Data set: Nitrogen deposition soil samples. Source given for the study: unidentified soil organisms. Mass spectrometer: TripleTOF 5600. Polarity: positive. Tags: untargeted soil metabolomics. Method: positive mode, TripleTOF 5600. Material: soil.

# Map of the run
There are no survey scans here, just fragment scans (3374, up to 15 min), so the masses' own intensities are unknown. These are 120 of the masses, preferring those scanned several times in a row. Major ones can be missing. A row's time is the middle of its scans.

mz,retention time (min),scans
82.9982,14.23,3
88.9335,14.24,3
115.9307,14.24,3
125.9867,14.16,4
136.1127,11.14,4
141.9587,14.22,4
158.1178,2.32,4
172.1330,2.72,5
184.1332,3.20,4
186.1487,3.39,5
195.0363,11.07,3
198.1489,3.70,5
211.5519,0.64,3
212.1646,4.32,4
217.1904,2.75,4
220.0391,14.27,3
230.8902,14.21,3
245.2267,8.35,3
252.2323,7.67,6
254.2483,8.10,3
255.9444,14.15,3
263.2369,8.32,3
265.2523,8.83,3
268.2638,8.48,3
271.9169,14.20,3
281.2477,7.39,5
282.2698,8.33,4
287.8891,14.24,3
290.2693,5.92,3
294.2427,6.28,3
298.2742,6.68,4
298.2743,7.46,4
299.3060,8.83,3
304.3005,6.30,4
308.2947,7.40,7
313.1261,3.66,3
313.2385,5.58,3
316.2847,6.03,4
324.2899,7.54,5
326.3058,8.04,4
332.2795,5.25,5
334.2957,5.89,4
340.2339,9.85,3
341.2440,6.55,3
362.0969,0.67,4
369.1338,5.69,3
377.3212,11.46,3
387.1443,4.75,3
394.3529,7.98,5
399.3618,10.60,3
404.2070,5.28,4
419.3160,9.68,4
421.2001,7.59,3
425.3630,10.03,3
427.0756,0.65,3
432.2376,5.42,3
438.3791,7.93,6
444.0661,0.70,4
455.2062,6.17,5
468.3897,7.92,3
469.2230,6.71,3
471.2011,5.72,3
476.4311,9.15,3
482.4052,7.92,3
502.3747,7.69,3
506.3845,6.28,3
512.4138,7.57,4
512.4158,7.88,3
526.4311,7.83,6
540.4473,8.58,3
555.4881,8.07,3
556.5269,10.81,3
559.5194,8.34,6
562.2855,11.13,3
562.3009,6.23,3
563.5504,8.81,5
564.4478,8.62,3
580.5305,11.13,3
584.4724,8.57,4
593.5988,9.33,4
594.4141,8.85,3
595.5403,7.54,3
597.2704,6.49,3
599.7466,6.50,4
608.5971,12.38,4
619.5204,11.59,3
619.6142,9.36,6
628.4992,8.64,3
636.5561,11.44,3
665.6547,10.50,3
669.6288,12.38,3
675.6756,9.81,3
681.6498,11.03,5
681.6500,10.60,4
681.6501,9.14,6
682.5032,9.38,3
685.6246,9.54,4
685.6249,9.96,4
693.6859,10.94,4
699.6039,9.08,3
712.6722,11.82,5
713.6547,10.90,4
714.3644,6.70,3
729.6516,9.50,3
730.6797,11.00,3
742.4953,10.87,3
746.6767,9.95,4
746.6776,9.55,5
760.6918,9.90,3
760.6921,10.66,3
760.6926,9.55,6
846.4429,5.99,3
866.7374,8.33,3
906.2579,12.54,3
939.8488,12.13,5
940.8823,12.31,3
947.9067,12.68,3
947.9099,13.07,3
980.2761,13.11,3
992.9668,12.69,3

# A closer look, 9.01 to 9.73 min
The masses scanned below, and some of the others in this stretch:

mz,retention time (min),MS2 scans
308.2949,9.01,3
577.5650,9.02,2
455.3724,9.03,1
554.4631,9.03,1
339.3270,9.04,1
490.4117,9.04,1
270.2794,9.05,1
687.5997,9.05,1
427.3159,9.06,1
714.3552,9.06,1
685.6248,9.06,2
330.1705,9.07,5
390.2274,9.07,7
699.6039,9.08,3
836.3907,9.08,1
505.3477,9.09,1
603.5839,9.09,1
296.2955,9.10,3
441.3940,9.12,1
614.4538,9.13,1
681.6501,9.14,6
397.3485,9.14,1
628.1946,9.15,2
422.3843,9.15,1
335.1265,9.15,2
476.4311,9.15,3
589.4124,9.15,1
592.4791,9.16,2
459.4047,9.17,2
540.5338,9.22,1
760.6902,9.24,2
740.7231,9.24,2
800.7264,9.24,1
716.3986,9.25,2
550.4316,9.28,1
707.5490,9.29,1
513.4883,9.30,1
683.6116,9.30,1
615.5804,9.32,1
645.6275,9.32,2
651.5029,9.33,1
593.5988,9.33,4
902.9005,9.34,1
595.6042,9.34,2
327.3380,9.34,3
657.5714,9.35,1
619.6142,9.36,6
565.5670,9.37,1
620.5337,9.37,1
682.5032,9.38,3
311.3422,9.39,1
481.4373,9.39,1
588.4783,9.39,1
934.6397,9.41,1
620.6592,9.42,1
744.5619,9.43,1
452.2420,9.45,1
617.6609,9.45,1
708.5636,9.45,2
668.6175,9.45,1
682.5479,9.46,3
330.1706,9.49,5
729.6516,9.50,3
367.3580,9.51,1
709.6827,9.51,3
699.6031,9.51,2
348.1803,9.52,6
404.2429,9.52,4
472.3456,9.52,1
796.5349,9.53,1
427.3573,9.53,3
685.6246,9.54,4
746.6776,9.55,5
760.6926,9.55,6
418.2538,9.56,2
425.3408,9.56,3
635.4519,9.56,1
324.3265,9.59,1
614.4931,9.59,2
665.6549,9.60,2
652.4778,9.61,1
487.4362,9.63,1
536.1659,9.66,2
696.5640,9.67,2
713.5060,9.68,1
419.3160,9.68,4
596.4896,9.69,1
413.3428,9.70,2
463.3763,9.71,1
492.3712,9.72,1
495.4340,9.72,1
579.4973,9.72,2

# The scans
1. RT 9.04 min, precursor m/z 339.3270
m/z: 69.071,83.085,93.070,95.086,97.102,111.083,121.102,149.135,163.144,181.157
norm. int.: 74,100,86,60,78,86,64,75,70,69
The ion is C22H43O2+. Estimated probability 1.00. Likely class: Fatty Acyls.
Peak assignments: 69.071: C5H9+; 83.085: C6H11+; 93.070: C7H9+; 95.086: C7H11+; 97.102: C7H13+; 121.102: C9H13+; 181.157: C12H21O+

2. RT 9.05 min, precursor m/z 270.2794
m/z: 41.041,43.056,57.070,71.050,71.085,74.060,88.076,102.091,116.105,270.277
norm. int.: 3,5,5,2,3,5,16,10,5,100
The ion is C17H36NO+. Estimated probability 1.00.
Peak assignments: 57.070: C4H9+; 71.050: C4H7O+; 71.085: C5H11+; 74.060: C3H8NO+; 88.076: C4H10NO+; 102.091: C5H12NO+; 270.277: C17H36NO+ (precursor)

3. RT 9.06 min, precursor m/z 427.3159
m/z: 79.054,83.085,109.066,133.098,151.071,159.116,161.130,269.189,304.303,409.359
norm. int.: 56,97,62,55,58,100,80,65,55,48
Fragments with one fitting formula: 109.066 C7H9O+, 83.085 C6H11+, 79.054 C6H7+. Formula: undetermined. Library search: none.

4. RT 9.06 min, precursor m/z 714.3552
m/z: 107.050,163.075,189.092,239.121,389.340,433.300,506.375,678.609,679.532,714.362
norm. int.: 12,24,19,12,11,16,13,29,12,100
Formula: undetermined. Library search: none.

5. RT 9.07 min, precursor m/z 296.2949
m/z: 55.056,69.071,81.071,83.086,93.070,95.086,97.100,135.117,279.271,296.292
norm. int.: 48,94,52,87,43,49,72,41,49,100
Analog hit: FA 18:1 amide | [M+H]+ | delta +14.0157 | +CH2. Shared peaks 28, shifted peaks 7. So [M+H]+ of C19H37NO. Most simply one more CH2 (methylated form or homolog), position undetermined. The link is tentative.
Peak assignments: 69.071: C5H9+; 81.071: C6H9+; 83.086: C6H11+; 93.070: C7H9+; 95.086: C7H11+; 97.100: C7H13+; 135.117: C10H15+; 296.292: C19H38NO+ (precursor)

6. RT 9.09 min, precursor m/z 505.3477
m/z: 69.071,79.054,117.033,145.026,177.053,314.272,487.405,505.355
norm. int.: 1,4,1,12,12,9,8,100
Ion formula probably C30H49O6+. This scan alone may not settle the call.

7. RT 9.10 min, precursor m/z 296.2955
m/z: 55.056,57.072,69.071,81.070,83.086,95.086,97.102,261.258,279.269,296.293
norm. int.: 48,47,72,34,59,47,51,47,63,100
Level 3: related to FA 22:1 amide, with -C3H6 (-42.0470 Da). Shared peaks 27, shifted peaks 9. Likely C19H37NO, observed as [M+H]+. Probably C3H6 fewer (shorter chain); the site is not known. The link is tentative.
Peak assignments: 69.071: C5H9+; 81.070: C6H9+; 83.086: C6H11+; 95.086: C7H11+; 97.102: C7H13+; 261.258: C19H33+ (H2O + NH3 lost); 279.269: C19H35O+ (NH3 lost); 296.293: C19H38NO+ (precursor)

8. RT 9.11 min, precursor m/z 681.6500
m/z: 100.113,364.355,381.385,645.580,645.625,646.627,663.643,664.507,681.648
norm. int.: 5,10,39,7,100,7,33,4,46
C42H85N2O4+; most likely C42H84N2O4 as [M+H]+. No structure assigned. Estimated probability 0.98.
Peak assignments: 100.113: C6H14N+; 364.355: C24H46NO+; 381.385: C24H49N2O+; 645.625: C42H81N2O2+ (2 H2O lost); 663.643: C42H83N2O3+ (H2O lost); 681.648: C42H85N2O4+ (precursor)

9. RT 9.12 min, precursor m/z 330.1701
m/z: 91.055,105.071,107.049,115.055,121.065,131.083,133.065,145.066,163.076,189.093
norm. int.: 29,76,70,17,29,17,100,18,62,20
C19H20O4, [M+NH4]+: 2,2`-{Methylenebis[(4,1-phenylene)oxymethylene]}bis(oxirane) or an isomer (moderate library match). c1cc(OCC2CO2)ccc1Cc1ccc(OCC2CO2)cc1.
Peak assignments: 91.055: C7H7+; 107.049: C7H7O+; 115.055: C9H7+; 121.065: C8H9O+; 133.065: C9H9O+; 145.066: C10H9O+; 163.076: C10H11O2+; 189.093: C12H13O2+

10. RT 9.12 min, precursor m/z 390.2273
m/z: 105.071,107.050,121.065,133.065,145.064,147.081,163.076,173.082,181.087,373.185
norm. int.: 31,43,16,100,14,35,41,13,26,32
The ion is C22H32NO5+. Estimated probability 0.99.
Peak assignments: 105.071: C8H9+; 107.050: C7H7O+; 121.065: C8H9O+; 133.065: C9H9O+; 145.064: C10H9O+; 147.081: C10H11O+; 163.076: C10H11O2+; 173.082: C8H13O4+; 181.087: C10H13O3+

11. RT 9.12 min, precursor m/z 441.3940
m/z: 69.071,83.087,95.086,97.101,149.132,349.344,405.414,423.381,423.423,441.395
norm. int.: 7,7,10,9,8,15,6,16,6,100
The ion is C27H53O4+. Estimated probability 0.99. Likely class: Glycerolipids.
Peak assignments: 69.071: C5H9+; 83.087: C6H11+; 95.086: C7H11+; 97.101: C7H13+; 149.132: C11H17+; 349.344: C24H45O+ (C3H8O3 lost); 423.381: C27H51O3+ (H2O lost); 441.395: C27H53O4+ (precursor)

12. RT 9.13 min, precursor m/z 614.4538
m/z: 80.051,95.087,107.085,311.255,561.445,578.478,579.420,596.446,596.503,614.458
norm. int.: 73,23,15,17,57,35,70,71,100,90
Ion formula probably C32H65NNaO8+. This ion alone may not settle the call. Estimated probability 0.84.
Peak assignments: 80.051: C5H6N+; 95.087: C7H11+; 596.446: C32H63NNaO7+ (H2O lost); 614.458: C32H65NNaO8+ (precursor)

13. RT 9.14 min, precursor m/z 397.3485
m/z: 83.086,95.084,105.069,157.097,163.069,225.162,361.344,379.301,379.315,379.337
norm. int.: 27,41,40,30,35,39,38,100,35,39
Losses from the precursor: H2O to 379.337. Fragments with one fitting formula: 83.086 C6H11+. Formula: undetermined. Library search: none.

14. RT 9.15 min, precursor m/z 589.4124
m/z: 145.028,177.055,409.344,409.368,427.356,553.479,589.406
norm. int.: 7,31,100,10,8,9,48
The ion is C35H57O7+. This ion alone may not settle the call. Estimated probability 0.90.
Peak assignments: 145.028: C9H5O2+; 177.055: C10H9O3+; 409.344: C29H45O+; 409.368: C26H49O3+; 427.356: C29H47O2+; 589.406: C35H57O7+ (precursor)

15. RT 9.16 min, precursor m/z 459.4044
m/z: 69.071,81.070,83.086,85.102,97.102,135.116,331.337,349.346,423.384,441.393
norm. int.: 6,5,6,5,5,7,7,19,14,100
Likely the lipid MG 24:0;O (C27H54O5, [M+H]+). Estimated probability 0.70.
Peak assignments: 69.071: C5H9+; 81.070: C6H9+; 83.086: C6H11+; 85.102: C6H13+; 97.102: C7H13+; 135.116: C10H15+; 331.337: C24H43+; 349.346: C24H45O+; 423.384: C27H51O3+ (2 H2O lost); 441.393: C27H53O4+ (H2O lost)

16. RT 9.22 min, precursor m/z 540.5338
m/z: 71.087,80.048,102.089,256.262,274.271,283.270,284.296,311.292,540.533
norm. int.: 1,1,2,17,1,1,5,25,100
The ion is C34H70NO3+. Estimated probability 0.99.
Peak assignments: 256.262: C16H34NO+; 284.296: C18H38NO+; 311.292: C20H39O2+; 540.533: C34H70NO3+ (precursor)

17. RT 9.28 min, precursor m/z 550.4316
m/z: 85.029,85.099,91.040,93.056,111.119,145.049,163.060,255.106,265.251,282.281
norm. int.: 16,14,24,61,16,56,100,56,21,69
The ion is C29H60NO8+. Estimated probability 0.95.
Peak assignments: 85.029: C4H5O2+; 91.040: C3H7O3+; 93.056: C3H9O3+; 145.049: C6H9O4+; 163.060: C6H11O5+; 255.106: C9H19O8+; 265.251: C18H33O+; 282.281: C18H36NO+

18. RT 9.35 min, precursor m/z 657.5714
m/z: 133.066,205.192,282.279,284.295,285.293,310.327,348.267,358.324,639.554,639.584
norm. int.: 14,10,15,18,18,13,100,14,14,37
Ion formula probably C40H78KN2O2+. This ion alone may not settle the call. Estimated probability 0.88.
Peak assignments: 133.066: C9H9O+; 205.192: C10H25N2O2+; 282.279: C18H36NO+; 284.295: C18H38NO+; 285.293: C17H37N2O+; 639.554: C40H76KN2O+ (H2O lost)

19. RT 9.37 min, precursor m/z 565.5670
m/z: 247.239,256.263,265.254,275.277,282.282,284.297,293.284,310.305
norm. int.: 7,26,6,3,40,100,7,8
The ion is C36H73N2O2+. Estimated probability 0.97.
Chance of each structure for C36H72N2O2 [M+H]+: CCCCCCCCCCCCCCCCCC(=O)NC(C)NC(=O)CCCCCCCCCCCCCCC (in silico) 0.15; other 0.85
Peak assignments: 247.239: C13H31N2O2+; 256.263: C16H34NO+; 265.254: C18H33O+; 282.282: C18H36NO+; 284.297: C18H38NO+; 293.284: C20H37O+

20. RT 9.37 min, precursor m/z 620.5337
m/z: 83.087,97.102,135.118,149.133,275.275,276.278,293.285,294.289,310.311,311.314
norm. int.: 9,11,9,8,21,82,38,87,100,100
Fragments with one fitting formula: 149.133 C11H17+, 135.118 C10H15+, 97.102 C7H13+, 83.087 C6H11+. Formula: undetermined. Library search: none.

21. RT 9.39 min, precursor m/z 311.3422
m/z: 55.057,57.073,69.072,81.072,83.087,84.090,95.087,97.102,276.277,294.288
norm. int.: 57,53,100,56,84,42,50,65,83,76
Fragments with one fitting formula: 97.102 C7H13+, 95.087 C7H11+, 83.087 C6H11+. Formula: undetermined. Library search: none.

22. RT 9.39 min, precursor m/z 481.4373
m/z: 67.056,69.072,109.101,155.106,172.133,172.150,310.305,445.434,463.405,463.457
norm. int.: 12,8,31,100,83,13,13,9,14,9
Formula C29H56N2O3 ([M+H]+), rings plus double bonds: 3. No structure assigned.
Peak assignments: 109.101: C8H13+; 155.106: C9H15O2+; 172.133: C9H18NO2+

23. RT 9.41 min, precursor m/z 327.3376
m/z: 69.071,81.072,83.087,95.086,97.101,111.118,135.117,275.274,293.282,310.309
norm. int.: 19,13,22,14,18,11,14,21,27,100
C20H43N2O+; most likely C20H42N2O as [M+H]+. No structure assigned. Estimated probability 0.87.
Peak assignments: 69.071: C5H9+; 83.087: C6H11+; 95.086: C7H11+; 97.101: C7H13+; 111.118: C8H15+; 135.117: C10H15+; 310.309: C20H40NO+ (NH3 lost)

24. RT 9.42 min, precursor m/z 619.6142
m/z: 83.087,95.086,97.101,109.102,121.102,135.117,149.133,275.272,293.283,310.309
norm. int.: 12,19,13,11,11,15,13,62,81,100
The ion is C40H79N2O2+. Estimated probability 0.93.
Peak assignments: 83.087: C6H11+; 95.086: C7H11+; 97.101: C7H13+; 109.102: C8H13+; 121.102: C9H13+; 135.117: C10H15+; 149.133: C11H17+; 275.272: C20H35+; 293.283: C20H37O+; 310.309: C20H40NO+

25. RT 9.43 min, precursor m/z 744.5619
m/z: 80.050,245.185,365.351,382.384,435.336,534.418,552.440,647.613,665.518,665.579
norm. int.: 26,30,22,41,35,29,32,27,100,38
Fragments with one fitting formula: 80.050 C5H6N+. Formula: undetermined. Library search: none.

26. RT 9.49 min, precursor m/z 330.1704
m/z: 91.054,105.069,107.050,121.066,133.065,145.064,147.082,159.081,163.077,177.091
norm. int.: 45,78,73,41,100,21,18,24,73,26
Tentative: 2,2`-{Methylenebis[(4,1-phenylene)oxymethylene]}bis(oxirane) (C19H20O4, [M+NH4]+), c1cc(OCC2CO2)ccc1Cc1ccc(OCC2CO2)cc1, or a close isomer.
Peak assignments: 91.054: C7H7+; 107.050: C7H7O+; 121.066: C8H9O+; 133.065: C9H9O+; 145.064: C10H9O+; 147.082: C10H11O+; 159.081: C11H11O+; 163.077: C10H11O2+

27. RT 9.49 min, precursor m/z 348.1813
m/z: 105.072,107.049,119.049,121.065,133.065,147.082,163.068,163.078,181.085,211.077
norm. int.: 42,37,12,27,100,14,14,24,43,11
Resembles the [M+H]+ spectrum of a known compound (CC(NCCc1ccc(OCC(=O)O)cc1)C(O)c1ccc(O)cc1, m/z 346.1649); the precursor differs by +H2. 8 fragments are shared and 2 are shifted. Formula C19H25NO5, [M+H]+. The formula is firmer than the structure.
Peak assignments: 105.072: C8H9+; 107.049: C7H7O+; 119.049: C8H7O+; 121.065: C8H9O+; 133.065: C9H9O+; 181.085: C10H13O3+

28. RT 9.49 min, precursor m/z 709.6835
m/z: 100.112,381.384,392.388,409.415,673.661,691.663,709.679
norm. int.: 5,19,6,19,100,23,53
C44H89N2O4+; most likely C44H88N2O4 as [M+H]+. No structure assigned. Estimated probability 0.91.
Chance of each structure for C44H88N2O4 [M+H]+: CCCCCCC(O)CCCCCCCCCCC(=O)NCCCCCCCCNC(=O)CCCCCCCCCCC(O)CCCCCC (in silico) 0.13; 2-hydroxy-N-[4-(2-hydroxyicosanoylamino)butyl]icosanamide, CCCCCCCCCCCCCCCCCCC(O)C(=O)NCCCCNC(=O)C(O)CCCCCCCCCCCCCCCCCC 0.04; CCCCCCCCC(O)CCCCCCCCCCC(=O)NCCCCCCNC(=O)CCCCCCCCCCC(O)CCCCCC (in silico) 0.03; other 0.80
Peak assignments: 100.112: C6H14N+; 381.384: C24H49N2O+; 392.388: C26H50NO+; 409.415: C26H53N2O+; 673.661: C44H85N2O2+ (2 H2O lost); 709.679: C44H89N2O4+ (precursor)

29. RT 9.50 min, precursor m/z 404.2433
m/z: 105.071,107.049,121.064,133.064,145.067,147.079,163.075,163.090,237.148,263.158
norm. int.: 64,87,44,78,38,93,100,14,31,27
The ion is C23H34NO5+. Estimated probability 0.98.
Peak assignments: 105.071: C8H9+; 107.049: C7H7O+; 121.064: C8H9O+; 133.064: C9H9O+; 147.079: C10H11O+; 163.075: C10H11O2+; 237.148: C14H21O3+

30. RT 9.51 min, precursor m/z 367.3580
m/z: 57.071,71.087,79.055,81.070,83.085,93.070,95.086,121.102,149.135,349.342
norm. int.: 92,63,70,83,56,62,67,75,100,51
The ion is C24H47O2+. Estimated probability 1.00.
Peak assignments: 57.071: C4H9+; 71.087: C5H11+; 79.055: C6H7+; 81.070: C6H9+; 83.085: C6H11+; 93.070: C7H9+; 95.086: C7H11+; 121.102: C9H13+

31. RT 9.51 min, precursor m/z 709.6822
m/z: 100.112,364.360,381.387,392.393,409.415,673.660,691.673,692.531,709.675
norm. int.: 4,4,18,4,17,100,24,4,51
C44H89N2O4+; most likely C44H88N2O4 as [M+H]+. No structure assigned. Estimated probability 0.91.
Chance of each structure for C44H88N2O4 [M+H]+: CCCCCCC(O)CCCCCCCCCCC(=O)NCCCCCCCCNC(=O)CCCCCCCCCCC(O)CCCCCC (in silico) 0.13; 2-hydroxy-N-[4-(2-hydroxyicosanoylamino)butyl]icosanamide, CCCCCCCCCCCCCCCCCCC(O)C(=O)NCCCCNC(=O)C(O)CCCCCCCCCCCCCCCCCC 0.04; CCCCCCCCC(O)CCCCCCCCCCC(=O)NCCCCCCNC(=O)CCCCCCCCCCC(O)CCCCCC (in silico) 0.03; other 0.80
Peak assignments: 381.387: C24H49N2O+; 409.415: C26H53N2O+; 673.660: C44H85N2O2+ (2 H2O lost); 691.673: C44H87N2O3+ (H2O lost); 709.675: C44H89N2O4+ (precursor)

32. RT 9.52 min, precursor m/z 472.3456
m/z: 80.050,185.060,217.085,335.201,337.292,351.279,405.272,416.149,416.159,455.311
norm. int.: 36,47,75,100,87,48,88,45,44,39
Fragments with one fitting formula: 80.050 C5H6N+. Formula candidates: C26H50NO4S+ 0.24. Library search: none.

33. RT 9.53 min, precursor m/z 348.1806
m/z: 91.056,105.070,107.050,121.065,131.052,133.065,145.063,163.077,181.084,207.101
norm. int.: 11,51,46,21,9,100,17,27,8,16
C19H26NO5+; most likely C19H22O5 as [M+NH4]+. No structure assigned. Estimated probability 0.74.
Chance of each structure for C19H22O5 [M+NH4]+: OCC(O)COc1ccc(Cc2ccc(OCC3CO3)cc2)cc1 0.14; OCC(O)COc1ccccc1Cc1ccccc1OCC1CO1 0.06; OCC(O)COc1ccccc1Cc1ccc(OCC2CO2)cc1 0.05; other 0.75
Peak assignments: 105.070: C8H9+; 107.050: C7H7O+; 121.065: C8H9O+; 133.065: C9H9O+; 145.063: C10H9O+; 163.077: C10H11O2+; 207.101: C12H15O3+

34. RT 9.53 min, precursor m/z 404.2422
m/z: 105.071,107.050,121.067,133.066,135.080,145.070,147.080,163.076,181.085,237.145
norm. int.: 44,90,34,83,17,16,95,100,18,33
The ion is C23H34NO5+. Estimated probability 0.98.
Peak assignments: 105.071: C8H9+; 107.050: C7H7O+; 133.066: C9H9O+; 135.080: C9H11O+; 147.080: C10H11O+; 163.076: C10H11O2+; 181.085: C10H13O3+

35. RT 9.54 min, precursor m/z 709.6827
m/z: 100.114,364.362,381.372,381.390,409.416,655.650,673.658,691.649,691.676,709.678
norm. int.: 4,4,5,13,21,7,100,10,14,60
C44H89N2O4+; most likely C44H88N2O4 as [M+H]+. No structure assigned. Estimated probability 0.90.
Chance of each structure for C44H88N2O4 [M+H]+: CCCCCCC(O)CCCCCCCCCCC(=O)NCCCCCCCCNC(=O)CCCCCCCCCCC(O)CCCCCC (in silico) 0.13; 2-hydroxy-N-[4-(2-hydroxyicosanoylamino)butyl]icosanamide, CCCCCCCCCCCCCCCCCCC(O)C(=O)NCCCCNC(=O)C(O)CCCCCCCCCCCCCCCCCC 0.04; CCCCCCCCC(O)CCCCCCCCCCC(=O)NCCCCCCNC(=O)CCCCCCCCCCC(O)CCCCCC (in silico) 0.03; other 0.80
Peak assignments: 381.372: C25H49O2+; 409.416: C26H53N2O+; 655.650: C44H83N2O+ (3 H2O lost); 673.658: C44H85N2O2+ (2 H2O lost); 691.676: C44H87N2O3+ (H2O lost); 709.678: C44H89N2O4+ (precursor)

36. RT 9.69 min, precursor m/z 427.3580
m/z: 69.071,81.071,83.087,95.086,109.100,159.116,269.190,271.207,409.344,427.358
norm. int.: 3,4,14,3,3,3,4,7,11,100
C29H47O2+; most likely C29H46O2 as [M+H]+. No structure assigned. Estimated probability 0.89. Likely class: Steroids and steroid derivatives.
Chance of each structure for C29H46O2 [M+H]+: 7-Oxostigmasterol, CCC(C=CC(C)C1CCC2C3C(=O)C=C4CC(O)CCC4(C)C3CCC12C)C(C)C 0.16; 6-Hydroxystigmasta-4,22-dien-3-one, CCC(C=CC(C)C1CCC2C3CC(O)C4=CC(=O)CCC4(C)C3CCC12C)C(C)C 0.13; CCC(C=CC(C)C1CCC2C3CC(=O)C4CC5OC5CC4(C)C3CCC12C)C(C)C 0.10; other 0.61
Peak assignments: 69.071: C5H9+; 81.071: C6H9+; 83.087: C6H11+; 95.086: C7H11+; 109.100: C8H13+; 159.116: C12H15+; 269.190: C19H25O+; 271.207: C19H27O+; 409.344: C29H45O+ (H2O lost); 427.358: C29H47O2+ (precursor)

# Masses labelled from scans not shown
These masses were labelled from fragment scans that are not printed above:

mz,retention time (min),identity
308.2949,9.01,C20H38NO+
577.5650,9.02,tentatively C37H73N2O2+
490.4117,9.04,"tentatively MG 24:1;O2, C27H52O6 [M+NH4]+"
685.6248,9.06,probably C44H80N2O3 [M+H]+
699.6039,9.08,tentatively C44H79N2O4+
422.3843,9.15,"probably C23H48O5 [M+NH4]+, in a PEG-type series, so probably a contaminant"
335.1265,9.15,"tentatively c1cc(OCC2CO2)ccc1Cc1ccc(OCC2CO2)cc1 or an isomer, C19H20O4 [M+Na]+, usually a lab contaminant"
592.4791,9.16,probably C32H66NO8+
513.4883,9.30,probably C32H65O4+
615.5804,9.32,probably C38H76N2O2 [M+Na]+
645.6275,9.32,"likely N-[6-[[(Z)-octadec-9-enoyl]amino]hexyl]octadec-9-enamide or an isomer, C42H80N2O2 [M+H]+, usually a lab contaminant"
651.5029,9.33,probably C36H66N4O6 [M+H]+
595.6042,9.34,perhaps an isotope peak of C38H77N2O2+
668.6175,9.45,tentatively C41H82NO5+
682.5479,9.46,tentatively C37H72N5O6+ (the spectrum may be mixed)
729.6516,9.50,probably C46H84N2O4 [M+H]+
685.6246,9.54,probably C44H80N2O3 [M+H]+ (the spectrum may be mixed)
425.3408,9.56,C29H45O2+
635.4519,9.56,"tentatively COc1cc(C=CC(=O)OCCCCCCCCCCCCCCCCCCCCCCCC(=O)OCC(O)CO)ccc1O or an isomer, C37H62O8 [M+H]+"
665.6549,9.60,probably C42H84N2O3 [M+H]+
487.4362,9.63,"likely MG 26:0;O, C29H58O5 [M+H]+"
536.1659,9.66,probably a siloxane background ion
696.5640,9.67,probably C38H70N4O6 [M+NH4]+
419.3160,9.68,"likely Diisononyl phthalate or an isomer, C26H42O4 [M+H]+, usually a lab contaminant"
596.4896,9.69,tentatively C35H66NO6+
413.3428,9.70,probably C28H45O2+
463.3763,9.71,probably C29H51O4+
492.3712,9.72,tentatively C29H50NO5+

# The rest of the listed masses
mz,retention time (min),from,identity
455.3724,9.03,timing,probably [M+H-H2O]+ of the molecule that gives 490.4117 (tentatively MG 24:1;O2)
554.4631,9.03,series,"likely an ethoxylated polymer, one of a series 44.026 Da apart in neutral mass"
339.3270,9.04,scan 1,C22H43O2+
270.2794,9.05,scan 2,C17H36NO+
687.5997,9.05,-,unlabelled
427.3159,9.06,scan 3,unlabelled
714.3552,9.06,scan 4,unlabelled
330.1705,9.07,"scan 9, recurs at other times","tentatively 2,2`-{Methylenebis[(4,1-phenylene)oxymethylene]}bis(oxirane) or an isomer, C19H20O4 [M+NH4]+, usually a lab contaminant (perhaps background, or a peak's tail)"
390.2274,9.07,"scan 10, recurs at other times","C22H32NO5+ (perhaps background, or a peak's tail)"
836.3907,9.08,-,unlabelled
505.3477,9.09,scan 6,tentatively C30H49O6+
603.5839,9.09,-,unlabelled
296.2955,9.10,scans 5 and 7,probably C19H37NO [M+H]+
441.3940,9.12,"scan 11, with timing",probably [M+H-H2O]+ of the molecule that gives 459.4047 (likely MG 24:0;O)
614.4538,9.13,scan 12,tentatively C32H65NNaO8+
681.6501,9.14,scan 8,probably C42H84N2O4 [M+H]+
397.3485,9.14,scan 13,unlabelled
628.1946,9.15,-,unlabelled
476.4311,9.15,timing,probably [M+NH4]+ of the molecule that gives 459.4047 (likely MG 24:0;O)
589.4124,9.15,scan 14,probably C35H57O7+
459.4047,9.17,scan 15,"likely MG 24:0;O, C27H54O5 [M+H]+"
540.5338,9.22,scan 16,C34H70NO3+
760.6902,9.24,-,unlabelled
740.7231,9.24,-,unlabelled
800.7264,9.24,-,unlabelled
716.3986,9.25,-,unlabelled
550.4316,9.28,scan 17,C29H60NO8+
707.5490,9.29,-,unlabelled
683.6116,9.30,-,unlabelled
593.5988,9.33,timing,probably [M+H]+ of the molecule that gives 615.5804 (C38H76N2O2)
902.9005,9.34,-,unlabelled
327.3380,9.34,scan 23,probably C20H42N2O [M+H]+
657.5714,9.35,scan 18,tentatively C40H78KN2O2+
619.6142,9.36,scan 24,C40H79N2O2+
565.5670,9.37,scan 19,C36H73N2O2+
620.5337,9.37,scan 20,unlabelled
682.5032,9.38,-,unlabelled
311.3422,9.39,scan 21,unlabelled
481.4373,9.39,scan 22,probably C29H56N2O3 [M+H]+
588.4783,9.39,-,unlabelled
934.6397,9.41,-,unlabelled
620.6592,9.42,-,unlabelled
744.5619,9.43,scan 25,unlabelled
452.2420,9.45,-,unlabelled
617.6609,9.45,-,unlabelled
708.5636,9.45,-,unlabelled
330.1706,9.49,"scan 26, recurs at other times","tentatively 2,2`-{Methylenebis[(4,1-phenylene)oxymethylene]}bis(oxirane) or an isomer, C19H20O4 [M+NH4]+, usually a lab contaminant (perhaps background, or a peak's tail)"
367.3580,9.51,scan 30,C24H47O2+
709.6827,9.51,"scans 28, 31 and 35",probably C44H88N2O4 [M+H]+
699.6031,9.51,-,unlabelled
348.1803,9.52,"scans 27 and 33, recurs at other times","probably C19H25NO5 [M+H]+ (perhaps background, or a peak's tail)"
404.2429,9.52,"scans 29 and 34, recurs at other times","C23H34NO5+ (perhaps background, or a peak's tail)"
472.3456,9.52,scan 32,unlabelled
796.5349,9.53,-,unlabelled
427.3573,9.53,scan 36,probably C29H46O2 [M+H]+
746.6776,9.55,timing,probably [M+NH4]+ of the molecule that gives 729.6516 (C46H84N2O4)
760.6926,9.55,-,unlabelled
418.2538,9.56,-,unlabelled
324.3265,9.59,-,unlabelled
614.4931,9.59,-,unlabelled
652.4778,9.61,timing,probably [M+NH4]+ of the molecule that gives 635.4519 (C37H62O8)
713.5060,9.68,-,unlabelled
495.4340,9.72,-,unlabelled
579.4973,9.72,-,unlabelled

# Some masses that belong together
- At 9.04 min, 2 masses probably come from one molecule, tentatively MG 24:1;O2 (C27H52O6): 490.4117 [M+NH4]+ and 455.3724 [M+H-H2O]+.
- At 9.17 min, 3 masses probably come from one molecule, likely MG 24:0;O (C27H54O5): 459.4047 [M+H]+, 476.4311 [M+NH4]+ and 441.3940 [M+H-H2O]+.
- At 9.32 min, 2 masses probably come from one molecule, C38H76N2O2: 615.5804 [M+Na]+ and 593.5988 [M+H]+.
- At 9.50 min, 2 masses probably come from one molecule, C46H84N2O4: 729.6516 [M+H]+ and 746.6776 [M+NH4]+.
- At 9.56 min, 2 masses probably come from one molecule, tentatively COc1cc(C=CC(=O)OCCCCCCCCCCCCCCCCCCCCCCCC(=O)OCC(O)CO)ccc1O or an isomer (C37H62O8): 635.4519 [M+H]+ and 652.4778 [M+NH4]+.